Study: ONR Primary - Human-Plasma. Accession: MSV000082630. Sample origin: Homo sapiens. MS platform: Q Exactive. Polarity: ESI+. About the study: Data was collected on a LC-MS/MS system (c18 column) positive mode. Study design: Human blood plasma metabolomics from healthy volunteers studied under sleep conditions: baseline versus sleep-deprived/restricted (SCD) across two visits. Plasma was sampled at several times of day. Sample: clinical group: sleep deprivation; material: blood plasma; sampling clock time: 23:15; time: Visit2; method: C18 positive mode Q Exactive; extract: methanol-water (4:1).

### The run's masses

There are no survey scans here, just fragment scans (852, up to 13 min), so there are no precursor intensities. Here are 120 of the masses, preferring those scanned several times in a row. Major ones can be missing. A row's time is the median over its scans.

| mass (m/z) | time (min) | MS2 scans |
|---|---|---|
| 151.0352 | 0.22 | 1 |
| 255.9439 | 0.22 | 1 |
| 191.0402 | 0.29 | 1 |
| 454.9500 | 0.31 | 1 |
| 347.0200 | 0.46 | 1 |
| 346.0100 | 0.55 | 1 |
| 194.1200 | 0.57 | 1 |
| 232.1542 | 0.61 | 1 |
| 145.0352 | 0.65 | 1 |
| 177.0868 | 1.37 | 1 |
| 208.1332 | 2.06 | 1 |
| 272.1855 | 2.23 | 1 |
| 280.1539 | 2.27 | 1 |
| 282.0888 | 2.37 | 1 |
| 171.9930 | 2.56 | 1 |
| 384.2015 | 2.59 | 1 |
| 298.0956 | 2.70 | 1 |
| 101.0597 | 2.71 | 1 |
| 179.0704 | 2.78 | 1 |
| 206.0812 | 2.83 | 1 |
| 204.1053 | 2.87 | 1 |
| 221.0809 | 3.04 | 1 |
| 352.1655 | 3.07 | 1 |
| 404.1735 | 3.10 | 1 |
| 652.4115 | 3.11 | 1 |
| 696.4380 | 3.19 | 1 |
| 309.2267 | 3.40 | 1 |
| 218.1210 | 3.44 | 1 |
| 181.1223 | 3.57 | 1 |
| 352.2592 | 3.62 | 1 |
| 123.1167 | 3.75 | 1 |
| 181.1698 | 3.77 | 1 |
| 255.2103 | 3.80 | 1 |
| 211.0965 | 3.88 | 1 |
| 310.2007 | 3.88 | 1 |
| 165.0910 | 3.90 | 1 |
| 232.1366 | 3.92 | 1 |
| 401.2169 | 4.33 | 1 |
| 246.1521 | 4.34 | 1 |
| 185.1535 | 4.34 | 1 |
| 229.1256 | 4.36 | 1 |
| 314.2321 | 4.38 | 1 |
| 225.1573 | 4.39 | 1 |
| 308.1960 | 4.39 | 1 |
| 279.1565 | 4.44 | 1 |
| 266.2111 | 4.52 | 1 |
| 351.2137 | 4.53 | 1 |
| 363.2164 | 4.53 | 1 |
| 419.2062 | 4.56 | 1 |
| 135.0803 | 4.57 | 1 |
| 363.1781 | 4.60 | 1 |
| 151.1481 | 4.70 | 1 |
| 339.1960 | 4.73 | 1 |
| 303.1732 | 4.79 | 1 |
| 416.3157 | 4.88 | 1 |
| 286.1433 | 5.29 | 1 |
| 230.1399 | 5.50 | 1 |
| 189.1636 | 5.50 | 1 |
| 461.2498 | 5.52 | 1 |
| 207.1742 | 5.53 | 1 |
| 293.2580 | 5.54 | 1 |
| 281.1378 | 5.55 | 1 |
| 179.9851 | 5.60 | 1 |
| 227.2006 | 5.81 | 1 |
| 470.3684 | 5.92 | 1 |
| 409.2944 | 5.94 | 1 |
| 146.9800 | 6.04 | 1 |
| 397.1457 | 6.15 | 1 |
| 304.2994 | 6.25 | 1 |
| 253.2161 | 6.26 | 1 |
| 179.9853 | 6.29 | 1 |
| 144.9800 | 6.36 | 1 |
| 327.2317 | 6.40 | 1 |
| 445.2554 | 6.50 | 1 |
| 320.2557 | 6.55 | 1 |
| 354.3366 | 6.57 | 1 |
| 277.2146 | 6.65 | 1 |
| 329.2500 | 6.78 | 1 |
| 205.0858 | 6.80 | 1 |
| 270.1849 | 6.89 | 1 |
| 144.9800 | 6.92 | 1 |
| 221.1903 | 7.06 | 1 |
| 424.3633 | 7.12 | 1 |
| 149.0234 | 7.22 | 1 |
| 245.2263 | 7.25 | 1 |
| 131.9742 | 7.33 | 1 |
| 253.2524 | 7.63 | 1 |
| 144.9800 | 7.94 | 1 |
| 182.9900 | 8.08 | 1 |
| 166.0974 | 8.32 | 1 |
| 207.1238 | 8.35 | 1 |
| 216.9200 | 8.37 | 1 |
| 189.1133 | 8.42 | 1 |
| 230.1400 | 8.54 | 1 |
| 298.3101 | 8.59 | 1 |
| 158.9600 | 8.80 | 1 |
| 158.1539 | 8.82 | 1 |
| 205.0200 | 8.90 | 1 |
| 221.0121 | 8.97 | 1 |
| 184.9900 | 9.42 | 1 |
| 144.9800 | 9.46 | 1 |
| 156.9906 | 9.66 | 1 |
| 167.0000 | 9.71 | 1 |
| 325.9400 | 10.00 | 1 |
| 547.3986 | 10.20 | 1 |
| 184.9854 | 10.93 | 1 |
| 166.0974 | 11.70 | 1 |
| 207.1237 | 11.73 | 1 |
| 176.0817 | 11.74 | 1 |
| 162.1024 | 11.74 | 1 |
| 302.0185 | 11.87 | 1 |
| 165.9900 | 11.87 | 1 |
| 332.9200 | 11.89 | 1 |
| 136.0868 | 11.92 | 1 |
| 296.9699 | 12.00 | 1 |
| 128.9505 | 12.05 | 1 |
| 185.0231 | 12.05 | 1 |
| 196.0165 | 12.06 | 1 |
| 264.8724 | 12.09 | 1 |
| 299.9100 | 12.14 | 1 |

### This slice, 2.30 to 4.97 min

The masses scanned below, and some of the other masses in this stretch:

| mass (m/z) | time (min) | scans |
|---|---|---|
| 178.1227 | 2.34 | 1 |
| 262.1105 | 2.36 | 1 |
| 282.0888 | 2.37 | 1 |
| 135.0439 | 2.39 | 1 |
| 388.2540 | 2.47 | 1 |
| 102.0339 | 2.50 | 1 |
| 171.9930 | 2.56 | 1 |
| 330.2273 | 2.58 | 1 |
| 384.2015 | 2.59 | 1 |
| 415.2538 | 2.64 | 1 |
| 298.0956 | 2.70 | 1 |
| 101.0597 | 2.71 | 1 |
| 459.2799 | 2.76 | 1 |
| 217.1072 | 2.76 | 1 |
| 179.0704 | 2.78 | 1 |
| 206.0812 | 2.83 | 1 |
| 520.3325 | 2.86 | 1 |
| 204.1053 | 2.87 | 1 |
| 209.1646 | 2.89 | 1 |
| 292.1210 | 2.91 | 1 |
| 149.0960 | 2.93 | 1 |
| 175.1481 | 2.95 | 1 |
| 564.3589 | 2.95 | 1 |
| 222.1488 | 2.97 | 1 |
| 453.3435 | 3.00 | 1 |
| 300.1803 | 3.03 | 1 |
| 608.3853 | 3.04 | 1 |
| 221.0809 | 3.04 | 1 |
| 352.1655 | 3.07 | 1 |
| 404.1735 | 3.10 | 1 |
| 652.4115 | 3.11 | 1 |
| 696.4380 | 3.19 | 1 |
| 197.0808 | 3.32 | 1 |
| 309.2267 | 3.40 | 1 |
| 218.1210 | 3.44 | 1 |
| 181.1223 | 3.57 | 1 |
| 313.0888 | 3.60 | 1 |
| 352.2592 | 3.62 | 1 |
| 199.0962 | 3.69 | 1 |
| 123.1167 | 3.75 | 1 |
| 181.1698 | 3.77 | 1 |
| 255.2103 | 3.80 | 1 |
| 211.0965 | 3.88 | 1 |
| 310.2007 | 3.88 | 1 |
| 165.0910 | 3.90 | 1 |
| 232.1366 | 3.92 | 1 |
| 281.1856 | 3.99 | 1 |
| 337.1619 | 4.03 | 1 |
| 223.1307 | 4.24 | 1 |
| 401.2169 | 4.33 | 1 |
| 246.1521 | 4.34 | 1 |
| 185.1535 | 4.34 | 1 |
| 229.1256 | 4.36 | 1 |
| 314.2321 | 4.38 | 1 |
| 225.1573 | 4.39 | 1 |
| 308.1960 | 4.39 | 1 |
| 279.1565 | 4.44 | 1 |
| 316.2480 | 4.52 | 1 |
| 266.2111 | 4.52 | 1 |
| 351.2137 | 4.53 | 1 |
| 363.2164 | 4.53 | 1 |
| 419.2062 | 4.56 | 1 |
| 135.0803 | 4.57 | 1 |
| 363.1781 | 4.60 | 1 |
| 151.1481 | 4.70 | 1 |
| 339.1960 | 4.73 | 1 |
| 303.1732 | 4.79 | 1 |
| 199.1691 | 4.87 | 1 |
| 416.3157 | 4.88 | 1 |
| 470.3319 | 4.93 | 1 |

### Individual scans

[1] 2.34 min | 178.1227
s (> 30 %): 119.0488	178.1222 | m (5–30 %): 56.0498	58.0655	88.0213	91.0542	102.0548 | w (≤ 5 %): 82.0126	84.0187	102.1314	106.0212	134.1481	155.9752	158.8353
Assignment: The ion is C11H16NO+. Estimated probability 1.00.
Candidates for C11H16NO [M]+, with the chance of each:
- trimethyl(phenacyl)azanium, C[N+](C)(C)CC(=O)c1ccccc1 25%
- (2-formylphenyl)methyl-trimethylazanium, C[N+](C)(C)Cc1ccccc1C=O 11%
- trimethyl-(4-methylbenzoyl)azanium, Cc1ccc(C(=O)[N+](C)(C)C)cc1 5%
- not listed 59%
Annotated peaks:
- m/z 56.0498 C3H6N+
- m/z 58.0655 C3H8N+
- m/z 91.0542 C7H7+
- m/z 119.0488 C8H7O+
- m/z 178.1222 C11H16NO+ precursor

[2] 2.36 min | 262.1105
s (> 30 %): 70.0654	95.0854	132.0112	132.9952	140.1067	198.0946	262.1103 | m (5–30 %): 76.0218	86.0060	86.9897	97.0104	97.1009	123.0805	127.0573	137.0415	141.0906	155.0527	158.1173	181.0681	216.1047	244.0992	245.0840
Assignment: Likely formula C11H19NO4S ([M+H]+, ion C11H20NO4S+). Estimated probability 0.88. Likely class: Carboxylic acids and derivatives.
Candidates for C11H19NO4S [M+H]+, with the chance of each:
- O=C(O)CCCCCCC1NC(C(=O)O)CS1 (in silico) 19%
- not listed 81%
Annotated peaks:
- m/z 70.0654 C4H8N+
- m/z 76.0218 C2H6NS+
- m/z 86.0060 C3H4NS+
- m/z 86.9897 C3H3OS+
- m/z 95.0854 C7H11+
- m/z 97.0104 C5H5S+
- m/z 97.1009 C7H13+
- m/z 123.0805 C8H11O+
- m/z 127.0573 C7H11S+
- m/z 132.0112 C4H6NO2S+
- m/z 132.9952 C4H5O3S+
- m/z 137.0415 C8H9S+
- m/z 140.1067 C8H14NO+
- m/z 141.0906 C8H13O2+
- m/z 155.0527 C8H11OS+
- m/z 158.1173 C8H16NO2+
- m/z 181.0681 C10H13OS+
- m/z 198.0946 C10H16NOS+
- m/z 216.1047 C10H18NO2S+
- m/z 244.0992 C11H18NO3S+
- m/z 245.0840 C11H17O4S+
- m/z 262.1103 C11H20NO4S+ precursor

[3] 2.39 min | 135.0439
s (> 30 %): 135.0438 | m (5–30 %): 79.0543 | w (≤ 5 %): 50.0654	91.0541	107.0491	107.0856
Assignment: The ion is C8H7O2+. Estimated probability 1.00.
Candidates for C8H8O3 [M+H-H2O]+, with the chance of each:
- 4-Methylsalicylic acid, Cc1ccc(C(=O)O)c(O)c1 16%
- 4-hydroxy-3-methylbenzoic acid, Cc1cc(C(=O)O)ccc1O 5%
- 3-Methylsalicylic acid, Cc1cccc(C(=O)O)c1O 4%
- 5-Methylsalicylic acid, Cc1ccc(O)c(C(=O)O)c1 4%
- 6-Methylsalicylic acid, Cc1cccc(O)c1C(=O)O 3%
- not listed 68%
Annotated peaks:
- m/z 79.0543 C6H7+
- m/z 91.0541 C7H7+
- m/z 107.0491 C7H7O+
- m/z 135.0438 C8H7O2+ precursor

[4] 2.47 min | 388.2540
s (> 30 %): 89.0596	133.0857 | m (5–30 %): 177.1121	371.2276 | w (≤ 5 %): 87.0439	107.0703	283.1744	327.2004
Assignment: C16H34O9, seen as [M+NH4]+; assigned to Octaethylene glycol, OCCOCCOCCOCCOCCOCCOCCOCCO. Estimated probability 0.90.
Candidates for C16H34O9 [M+NH4]+, with the chance of each:
- Octaethylene glycol, OCCOCCOCCOCCOCCOCCOCCOCCO 90%
- not listed 10%
Annotated peaks:
- m/z 89.0596 C4H9O2+
- m/z 133.0857 C6H13O3+
- m/z 177.1121 C8H17O4+
- m/z 371.2276 C16H35O9+

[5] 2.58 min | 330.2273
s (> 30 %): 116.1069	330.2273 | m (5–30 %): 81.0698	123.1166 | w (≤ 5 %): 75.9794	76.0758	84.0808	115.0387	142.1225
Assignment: Likely formula C17H31NO5 ([M+H]+, ion C17H32NO5+). Estimated probability 0.97. Likely class: Fatty Acyls.
Candidates for C17H31NO5 [M+H]+, with the chance of each:
- COCCN1C(C)(C)CC(OC(=O)CCCC(=O)O)CC1(C)C (in silico) 9%
- COCCN1C(C)(C)CC(OC(=O)CCC(=O)OC)CC1(C)C (in silico) 6%
- not listed 85%
Annotated peaks:
- m/z 76.0758 C3H10NO+
- m/z 81.0698 C6H9+
- m/z 115.0387 C5H7O3+
- m/z 116.1069 C6H14NO+
- m/z 123.1166 C9H15+
- m/z 330.2273 C17H32NO5+ precursor

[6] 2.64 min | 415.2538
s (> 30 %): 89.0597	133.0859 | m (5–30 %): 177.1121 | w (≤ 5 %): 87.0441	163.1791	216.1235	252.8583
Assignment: C18H38O10, seen as [M+H]+; assigned to Nonaethylene glycol, OCCOCCOCCOCCOCCOCCOCCOCCOCCO. Estimated probability 0.92. Likely class: Organooxygen compounds.
Candidates for C18H38O10 [M+H]+, with the chance of each:
- Nonaethylene glycol, OCCOCCOCCOCCOCCOCCOCCOCCOCCO 92%
- not listed 8%
Annotated peaks:
- m/z 87.0441 C4H7O2+
- m/z 89.0597 C4H9O2+
- m/z 133.0859 C6H13O3+
- m/z 177.1121 C8H17O4+

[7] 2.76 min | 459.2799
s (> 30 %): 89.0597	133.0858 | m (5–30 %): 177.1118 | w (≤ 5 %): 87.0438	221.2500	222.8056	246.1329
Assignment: C20H42O11, seen as [M+H]+; assigned to decaethylene glycol, OCCOCCOCCOCCOCCOCCOCCOCCOCCOCCO. Estimated probability 0.91.
Candidates for C20H42O11 [M+H]+, with the chance of each:
- decaethylene glycol, OCCOCCOCCOCCOCCOCCOCCOCCOCCOCCO 91%
- not listed 9%
Annotated peaks:
- m/z 87.0438 C4H7O2+
- m/z 89.0597 C4H9O2+
- m/z 133.0858 C6H13O3+
- m/z 177.1118 C8H17O4+

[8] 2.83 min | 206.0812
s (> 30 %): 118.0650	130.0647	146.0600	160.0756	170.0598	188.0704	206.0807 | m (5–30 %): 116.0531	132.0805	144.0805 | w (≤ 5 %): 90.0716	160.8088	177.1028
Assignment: Putatively Indolelactic acid (C11H11NO3, [M+H]+): O=C(O)C(O)Cc1c[nH]c2ccccc12 A positional isomer or stereoisomer could give the same spectrum. Compound class: Organoheterocyclic compounds / Indoles and derivatives.
Annotated peaks:
- m/z 118.0650 C8H8N+
- m/z 130.0647 C9H8N+ indolylmethyl (quinolinium)
- m/z 132.0805 C9H10N+
- m/z 144.0805 C10H10N+
- m/z 146.0600 C9H8NO+
- m/z 160.0756 C10H10NO+
- m/z 170.0598 C11H8NO+
- m/z 188.0704 C11H10NO2+
- m/z 206.0807 C11H12NO3+ precursor

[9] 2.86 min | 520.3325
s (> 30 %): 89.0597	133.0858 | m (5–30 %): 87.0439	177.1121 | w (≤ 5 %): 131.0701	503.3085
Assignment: Neutral formula C22H46O12 ([M+NH4]+); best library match undecaethylene glycol, SMILES O(CCOCCOCCOCCOCCO)CCOCCOCCOCCOCCOCCO. Compound class: Organooxygen compounds.
Annotated peaks:
- m/z 87.0439 C4H7O2+
- m/z 89.0597 C4H9O2+
- m/z 131.0701 C6H11O3+
- m/z 133.0858 C6H13O3+
- m/z 177.1121 C8H17O4+

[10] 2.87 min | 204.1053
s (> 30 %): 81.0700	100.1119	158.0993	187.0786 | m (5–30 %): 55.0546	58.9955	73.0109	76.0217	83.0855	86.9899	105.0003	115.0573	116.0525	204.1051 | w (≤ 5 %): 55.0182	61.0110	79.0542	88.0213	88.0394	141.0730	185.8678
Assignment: Likely formula C9H17NO2S ([M+H]+, ion C9H18NO2S+). Estimated probability 1.00. Likely class: Carboxylic acids and derivatives.
Candidates for C9H17NO2S [M+H]+, with the chance of each:
- 2-pentyl-1,3-thiazolidine-4-carboxylic acid, CCCCCC1NC(C(=O)O)CS1 27%
- 2-pentan-2-yl-1,3-thiazolidine-4-carboxylic acid, CCCC(C)C1NC(C(=O)O)CS1 12%
- CC(C)CCC1NC(C(=O)O)CS1 (in silico) 4%
- CCC(C)CC1NC(C(=O)O)CS1 (in silico) 3%
- not listed 54%
Annotated peaks:
- m/z 55.0182 C3H3O+
- m/z 55.0546 C4H7+
- m/z 58.9955 C2H3S+
- m/z 73.0109 C3H5S+
- m/z 76.0217 C2H6NS+
- m/z 81.0700 C6H9+
- m/z 83.0855 C6H11+
- m/z 86.9899 C3H3OS+
- m/z 100.1119 C6H14N+
- m/z 105.0003 C3H5O2S+
- m/z 115.0573 C6H11S+
- m/z 116.0525 C5H10NS+
- m/z 158.0993 C8H16NS+
- m/z 187.0786 C9H15O2S+
- m/z 204.1051 C9H18NO2S+ precursor

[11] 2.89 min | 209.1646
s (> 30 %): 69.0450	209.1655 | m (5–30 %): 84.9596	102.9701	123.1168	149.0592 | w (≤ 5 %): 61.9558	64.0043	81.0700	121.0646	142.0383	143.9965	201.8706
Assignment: Likely formula C12H20N2O ([M+H]+, ion C12H21N2O+). Estimated probability 0.96.
Candidates for C12H20N2O [M+H]+, with the chance of each:
- 1-imidazol-1-ylnonan-1-one, CCCCCCCCC(=O)n1ccnc1 40%
- 3-imidazol-1-yl-4-propan-2-ylcyclohexan-1-ol, CC(C)C1CCC(O)CC1n1ccnc1 4%
- 1-cyclohexyl-3-imidazol-1-ylpropan-2-ol, OC(CC1CCCCC1)Cn1ccnc1 3%
- not listed 53%
Annotated peaks:
- m/z 69.0450 C3H5N2+
- m/z 81.0700 C6H9+
- m/z 121.0646 C8H9O+
- m/z 123.1168 C9H15+
- m/z 209.1655 C12H21N2O+ precursor

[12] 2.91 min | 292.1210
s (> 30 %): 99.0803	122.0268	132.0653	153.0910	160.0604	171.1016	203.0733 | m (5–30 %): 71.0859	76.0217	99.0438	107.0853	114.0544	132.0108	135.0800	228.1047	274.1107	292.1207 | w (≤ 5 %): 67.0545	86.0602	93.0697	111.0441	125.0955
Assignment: Likely formula C12H21NO5S ([M+H]+, ion C12H22NO5S+). Estimated probability 0.93.
Annotated peaks:
- m/z 71.0859 C5H11+
- m/z 76.0217 C2H6NS+
- m/z 86.0602 C4H8NO+
- m/z 93.0697 C7H9+
- m/z 99.0438 C5H7O2+
- m/z 99.0803 C6H11O+
- m/z 107.0853 C8H11+
- m/z 114.0544 C5H8NO2+
- m/z 122.0268 C3H8NO2S+
- m/z 132.0108 C4H6NO2S+
- m/z 132.0653 C5H10NO3+
- m/z 135.0800 C9H11O+
- m/z 153.0910 C9H13O2+
- m/z 160.0604 C6H10NO4+
- m/z 171.1016 C9H15O3+
- m/z 203.0733 C9H15O3S+
- m/z 228.1047 C11H18NO2S+
- m/z 274.1107 C12H20NO4S+
- m/z 292.1207 C12H22NO5S+ precursor

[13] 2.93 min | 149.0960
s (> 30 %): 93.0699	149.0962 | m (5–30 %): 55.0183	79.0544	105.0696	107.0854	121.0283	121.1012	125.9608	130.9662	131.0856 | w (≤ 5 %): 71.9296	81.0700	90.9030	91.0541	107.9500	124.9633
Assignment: The ion is C10H13O+. Estimated probability 1.00.
Candidates for C10H14O2 [M+H-H2O]+, with the chance of each:
- 4-cyclohexa-1,5-dien-1-ylbutanoic acid, O=C(O)CCCC1=CCCC=C1 4%
- not listed 96%
Annotated peaks:
- m/z 55.0183 C3H3O+
- m/z 79.0544 C6H7+
- m/z 81.0700 C6H9+
- m/z 91.0541 C7H7+
- m/z 93.0699 C7H9+
- m/z 105.0696 C8H9+
- m/z 107.0854 C8H11+
- m/z 121.1012 C9H13+
- m/z 131.0856 C10H11+
- m/z 149.0962 C10H13O+ precursor

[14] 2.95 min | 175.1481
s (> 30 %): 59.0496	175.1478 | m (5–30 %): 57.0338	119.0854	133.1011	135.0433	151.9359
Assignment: Tentative composition C13H19+. The call may need more than this one scan. Much of the strong signal is not assigned to this ion.

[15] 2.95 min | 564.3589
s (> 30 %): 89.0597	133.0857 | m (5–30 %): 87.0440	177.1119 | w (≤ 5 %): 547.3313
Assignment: Neutral formula C24H50O13 ([M+NH4]+); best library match dodecaethylene glycol, SMILES OCCOCCOCCOCCOCCOCCOCCOCCOCCOCCOCCOCCO. Belongs to Organooxygen compounds.
Annotated peaks:
- m/z 87.0440 C4H7O2+
- m/z 89.0597 C4H9O2+
- m/z 133.0857 C6H13O3+
- m/z 177.1119 C8H17O4+
- m/z 547.3313 C24H51O13+

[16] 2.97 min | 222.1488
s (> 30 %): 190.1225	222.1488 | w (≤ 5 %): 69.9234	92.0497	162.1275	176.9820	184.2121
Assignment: The ion is C13H20NO2+. Estimated probability 0.99.
Annotated peaks:
- m/z 190.1225 C12H16NO+
- m/z 222.1488 C13H20NO2+ precursor

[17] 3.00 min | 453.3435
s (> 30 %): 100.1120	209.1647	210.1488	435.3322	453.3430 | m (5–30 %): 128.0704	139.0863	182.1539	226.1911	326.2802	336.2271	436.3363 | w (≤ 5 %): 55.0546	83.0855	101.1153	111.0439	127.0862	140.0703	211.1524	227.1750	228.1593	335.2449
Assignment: The ion is C24H45N4O4+. Estimated probability 1.00.
Annotated peaks:
- m/z 83.0855 C6H11+
- m/z 100.1120 C6H14N+
- m/z 111.0439 C6H7O2+
- m/z 127.0862 C6H11N2O+
- m/z 128.0704 C6H10NO2+
- m/z 139.0863 C7H11N2O+
- m/z 140.0703 C7H10NO2+
- m/z 182.1539 C11H20NO+
- m/z 209.1647 C12H21N2O+
- m/z 210.1488 C12H20NO2+
- m/z 226.1911 C12H24N3O+
- m/z 228.1593 C12H22NO3+
- m/z 326.2802 C18H36N3O2+
- m/z 336.2271 C18H30N3O3+
- m/z 435.3322 C24H43N4O3+
- m/z 453.3430 C24H45N4O4+ precursor

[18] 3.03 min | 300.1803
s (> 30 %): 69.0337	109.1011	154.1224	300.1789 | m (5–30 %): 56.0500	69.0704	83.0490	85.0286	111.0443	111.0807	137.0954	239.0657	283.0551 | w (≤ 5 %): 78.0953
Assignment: The ion is C15H26NO5+. Estimated probability 1.00.
Annotated peaks:
- m/z 56.0500 C3H6N+
- m/z 69.0337 C4H5O+
- m/z 69.0704 C5H9+
- m/z 83.0490 C5H7O+
- m/z 85.0286 C4H5O2+
- m/z 109.1011 C8H13+
- m/z 111.0443 C6H7O2+
- m/z 111.0807 C7H11O+
- m/z 137.0954 C9H13O+
- m/z 154.1224 C9H16NO+
- m/z 300.1789 C15H26NO5+ precursor

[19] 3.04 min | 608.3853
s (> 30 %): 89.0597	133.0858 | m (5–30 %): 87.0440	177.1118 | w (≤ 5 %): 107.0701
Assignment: C26H54O14, [M+NH4]+: HO-PEG13-OH or an isomer (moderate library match). C(COCCO)OCCOCCOCCOCCOCCOCCOCCOCCOCCOCCOCCO.
Annotated peaks:
- m/z 87.0440 C4H7O2+
- m/z 89.0597 C4H9O2+
- m/z 133.0858 C6H13O3+
- m/z 177.1118 C8H17O4+

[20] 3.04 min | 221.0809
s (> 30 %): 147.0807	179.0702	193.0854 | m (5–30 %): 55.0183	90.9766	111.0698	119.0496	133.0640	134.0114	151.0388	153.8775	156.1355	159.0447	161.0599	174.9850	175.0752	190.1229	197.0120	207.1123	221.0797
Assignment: The ion is C12H13O4+. Estimated probability 1.00.
Candidates for C12H14O5 [M+H-H2O]+, with the chance of each:
- 3-carboxy-4-methyl-5-propylene-2-furanpropanoic acid, CC=Cc1oc(CCC(=O)O)c(C(=O)O)c1C 26%
- 3,4-dimethyl-5-carboxyethyl-2-furanacrylic acid, Cc1c(C=CC(=O)O)oc(CCC(=O)O)c1C 5%
- not listed 69%
Annotated peaks:
- m/z 55.0183 C3H3O+
- m/z 119.0496 C8H7O+
- m/z 133.0640 C9H9O+
- m/z 147.0807 C10H11O+
- m/z 151.0388 C8H7O3+
- m/z 159.0447 C10H7O2+
- m/z 161.0599 C10H9O2+
- m/z 175.0752 C11H11O2+
- m/z 179.0702 C10H11O3+
- m/z 193.0854 C11H13O3+
- m/z 221.0797 C12H13O4+ precursor

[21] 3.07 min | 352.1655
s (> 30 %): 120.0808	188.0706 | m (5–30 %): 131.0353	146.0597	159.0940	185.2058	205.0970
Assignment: Putatively H-phe-trp-oh (C20H21N3O3, [M+H]+): NC(Cc1ccccc1)C(=O)NC(Cc1c[nH]c2ccccc12)C(=O)O.
Annotated peaks:
- m/z 120.0808 C8H10N+ phenylalanine immonium
- m/z 146.0597 C9H8NO+
- m/z 188.0706 C11H10NO2+
- m/z 205.0970 C11H13N2O2+

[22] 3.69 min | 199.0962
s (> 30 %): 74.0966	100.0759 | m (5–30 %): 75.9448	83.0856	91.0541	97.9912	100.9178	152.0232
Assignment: Tentative composition C10H15O4+. The call may need more than this one scan. Much of the strong signal is not assigned to this ion.

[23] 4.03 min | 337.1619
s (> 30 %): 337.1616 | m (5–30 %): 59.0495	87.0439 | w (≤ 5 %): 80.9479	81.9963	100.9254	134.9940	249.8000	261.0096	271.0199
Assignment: Small ions: 87.0439 C4H7O2+, 59.0495 C3H7O+. No confident formula. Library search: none.

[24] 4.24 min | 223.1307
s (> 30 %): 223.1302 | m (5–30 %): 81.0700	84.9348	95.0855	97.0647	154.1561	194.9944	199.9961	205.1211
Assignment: Tentative composition C11H20NaO3+. Possibly formed in the source.

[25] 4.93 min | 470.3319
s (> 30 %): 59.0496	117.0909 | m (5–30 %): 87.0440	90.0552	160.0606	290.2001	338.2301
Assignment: Tentative composition C22H48NO9+. Estimated probability 0.72.
Annotated peaks:
- m/z 59.0496 C3H7O+
- m/z 87.0440 C4H7O2+
- m/z 117.0909 C6H13O2+
- m/z 160.0606 C6H10NO4+

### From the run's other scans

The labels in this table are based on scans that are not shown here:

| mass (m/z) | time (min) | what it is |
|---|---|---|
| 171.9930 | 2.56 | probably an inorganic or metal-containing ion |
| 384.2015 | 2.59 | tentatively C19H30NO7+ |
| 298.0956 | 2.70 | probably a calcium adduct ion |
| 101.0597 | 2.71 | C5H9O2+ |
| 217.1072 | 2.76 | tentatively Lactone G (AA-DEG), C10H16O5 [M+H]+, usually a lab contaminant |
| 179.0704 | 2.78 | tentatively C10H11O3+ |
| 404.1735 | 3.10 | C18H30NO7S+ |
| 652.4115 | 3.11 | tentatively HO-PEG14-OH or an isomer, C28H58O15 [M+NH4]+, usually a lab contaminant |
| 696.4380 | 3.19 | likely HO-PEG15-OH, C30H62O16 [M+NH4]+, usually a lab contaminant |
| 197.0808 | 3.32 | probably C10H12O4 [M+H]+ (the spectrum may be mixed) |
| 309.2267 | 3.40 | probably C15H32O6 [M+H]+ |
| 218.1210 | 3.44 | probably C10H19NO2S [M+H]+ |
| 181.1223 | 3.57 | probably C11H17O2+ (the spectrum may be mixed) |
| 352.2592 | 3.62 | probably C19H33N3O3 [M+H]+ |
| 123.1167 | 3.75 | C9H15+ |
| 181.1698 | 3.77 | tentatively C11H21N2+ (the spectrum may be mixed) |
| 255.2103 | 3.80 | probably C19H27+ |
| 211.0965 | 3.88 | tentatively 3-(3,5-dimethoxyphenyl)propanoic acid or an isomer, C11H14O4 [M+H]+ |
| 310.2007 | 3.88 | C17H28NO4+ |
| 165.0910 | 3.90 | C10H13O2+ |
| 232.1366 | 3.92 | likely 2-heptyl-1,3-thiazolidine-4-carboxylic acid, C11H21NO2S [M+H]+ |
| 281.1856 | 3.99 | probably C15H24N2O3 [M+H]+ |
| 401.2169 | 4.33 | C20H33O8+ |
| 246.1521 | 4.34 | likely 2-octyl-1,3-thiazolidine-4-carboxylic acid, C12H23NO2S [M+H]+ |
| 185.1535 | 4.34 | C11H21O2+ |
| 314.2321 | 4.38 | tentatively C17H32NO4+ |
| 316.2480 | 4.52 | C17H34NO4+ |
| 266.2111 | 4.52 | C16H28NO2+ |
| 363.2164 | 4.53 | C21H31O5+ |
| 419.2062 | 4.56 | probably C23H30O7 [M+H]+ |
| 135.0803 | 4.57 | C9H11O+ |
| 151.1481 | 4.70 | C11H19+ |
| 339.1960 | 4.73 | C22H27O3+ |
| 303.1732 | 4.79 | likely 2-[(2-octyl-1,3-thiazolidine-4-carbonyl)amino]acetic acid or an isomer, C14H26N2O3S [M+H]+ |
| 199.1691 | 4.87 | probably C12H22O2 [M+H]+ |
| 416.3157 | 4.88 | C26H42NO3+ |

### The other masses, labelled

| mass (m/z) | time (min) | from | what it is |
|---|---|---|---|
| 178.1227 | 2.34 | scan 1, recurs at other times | C11H16NO+ (perhaps background, or a peak's tail) |
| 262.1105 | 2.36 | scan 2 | probably C11H19NO4S [M+H]+ |
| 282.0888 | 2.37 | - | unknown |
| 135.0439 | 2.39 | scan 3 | C8H7O2+ |
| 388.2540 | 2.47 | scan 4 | Octaethylene glycol, C16H34O9 [M+NH4]+, usually a lab contaminant |
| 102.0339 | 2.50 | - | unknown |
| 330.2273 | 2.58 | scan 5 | probably C17H31NO5 [M+H]+ |
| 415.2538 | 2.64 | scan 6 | Nonaethylene glycol, C18H38O10 [M+H]+, usually a lab contaminant |
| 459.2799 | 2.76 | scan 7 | decaethylene glycol, C20H42O11 [M+H]+, usually a lab contaminant |
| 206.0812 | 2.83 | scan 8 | putatively Indolelactic acid, C11H11NO3 [M+H]+ |
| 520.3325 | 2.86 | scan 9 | putatively undecaethylene glycol, C22H46O12 [M+NH4]+, usually a lab contaminant |
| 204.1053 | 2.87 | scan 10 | probably C9H17NO2S [M+H]+ |
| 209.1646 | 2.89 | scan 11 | probably C12H20N2O [M+H]+ |
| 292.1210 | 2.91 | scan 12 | probably C12H21NO5S [M+H]+ |
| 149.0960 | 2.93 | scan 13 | C10H13O+ |
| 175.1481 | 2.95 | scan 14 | tentatively C13H19+ (the spectrum may be mixed) |
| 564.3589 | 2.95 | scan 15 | putatively dodecaethylene glycol, C24H50O13 [M+NH4]+, usually a lab contaminant |
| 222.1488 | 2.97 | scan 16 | C13H20NO2+ |
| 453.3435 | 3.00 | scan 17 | C24H45N4O4+ |
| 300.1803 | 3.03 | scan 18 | C15H26NO5+ |
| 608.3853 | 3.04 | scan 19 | tentatively HO-PEG13-OH or an isomer, C26H54O14 [M+NH4]+, usually a lab contaminant |
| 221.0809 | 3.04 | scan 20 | C12H13O4+ |
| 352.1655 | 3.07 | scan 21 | putatively H-phe-trp-oh, C20H21N3O3 [M+H]+ |
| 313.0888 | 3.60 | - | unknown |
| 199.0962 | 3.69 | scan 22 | tentatively C10H15O4+ (the spectrum may be mixed) |
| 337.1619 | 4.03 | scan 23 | unknown |
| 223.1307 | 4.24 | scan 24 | tentatively C11H20NaO3+ |
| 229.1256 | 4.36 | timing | probably [M+H-NH3]+ of the molecule that gives 246.1521 (likely 2-octyl-1,3-thiazolidine-4-carboxylic acid) |
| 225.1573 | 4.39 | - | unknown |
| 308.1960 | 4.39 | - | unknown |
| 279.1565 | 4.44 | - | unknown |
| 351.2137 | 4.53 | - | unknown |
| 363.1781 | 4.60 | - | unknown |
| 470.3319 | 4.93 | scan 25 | tentatively C22H48NO9+ |

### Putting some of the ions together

- At 4.34 min, 2 masses probably come from one molecule, likely 2-octyl-1,3-thiazolidine-4-carboxylic acid (C12H23NO2S): 246.1521 [M+H]+ and 229.1256 [M+H-NH3]+.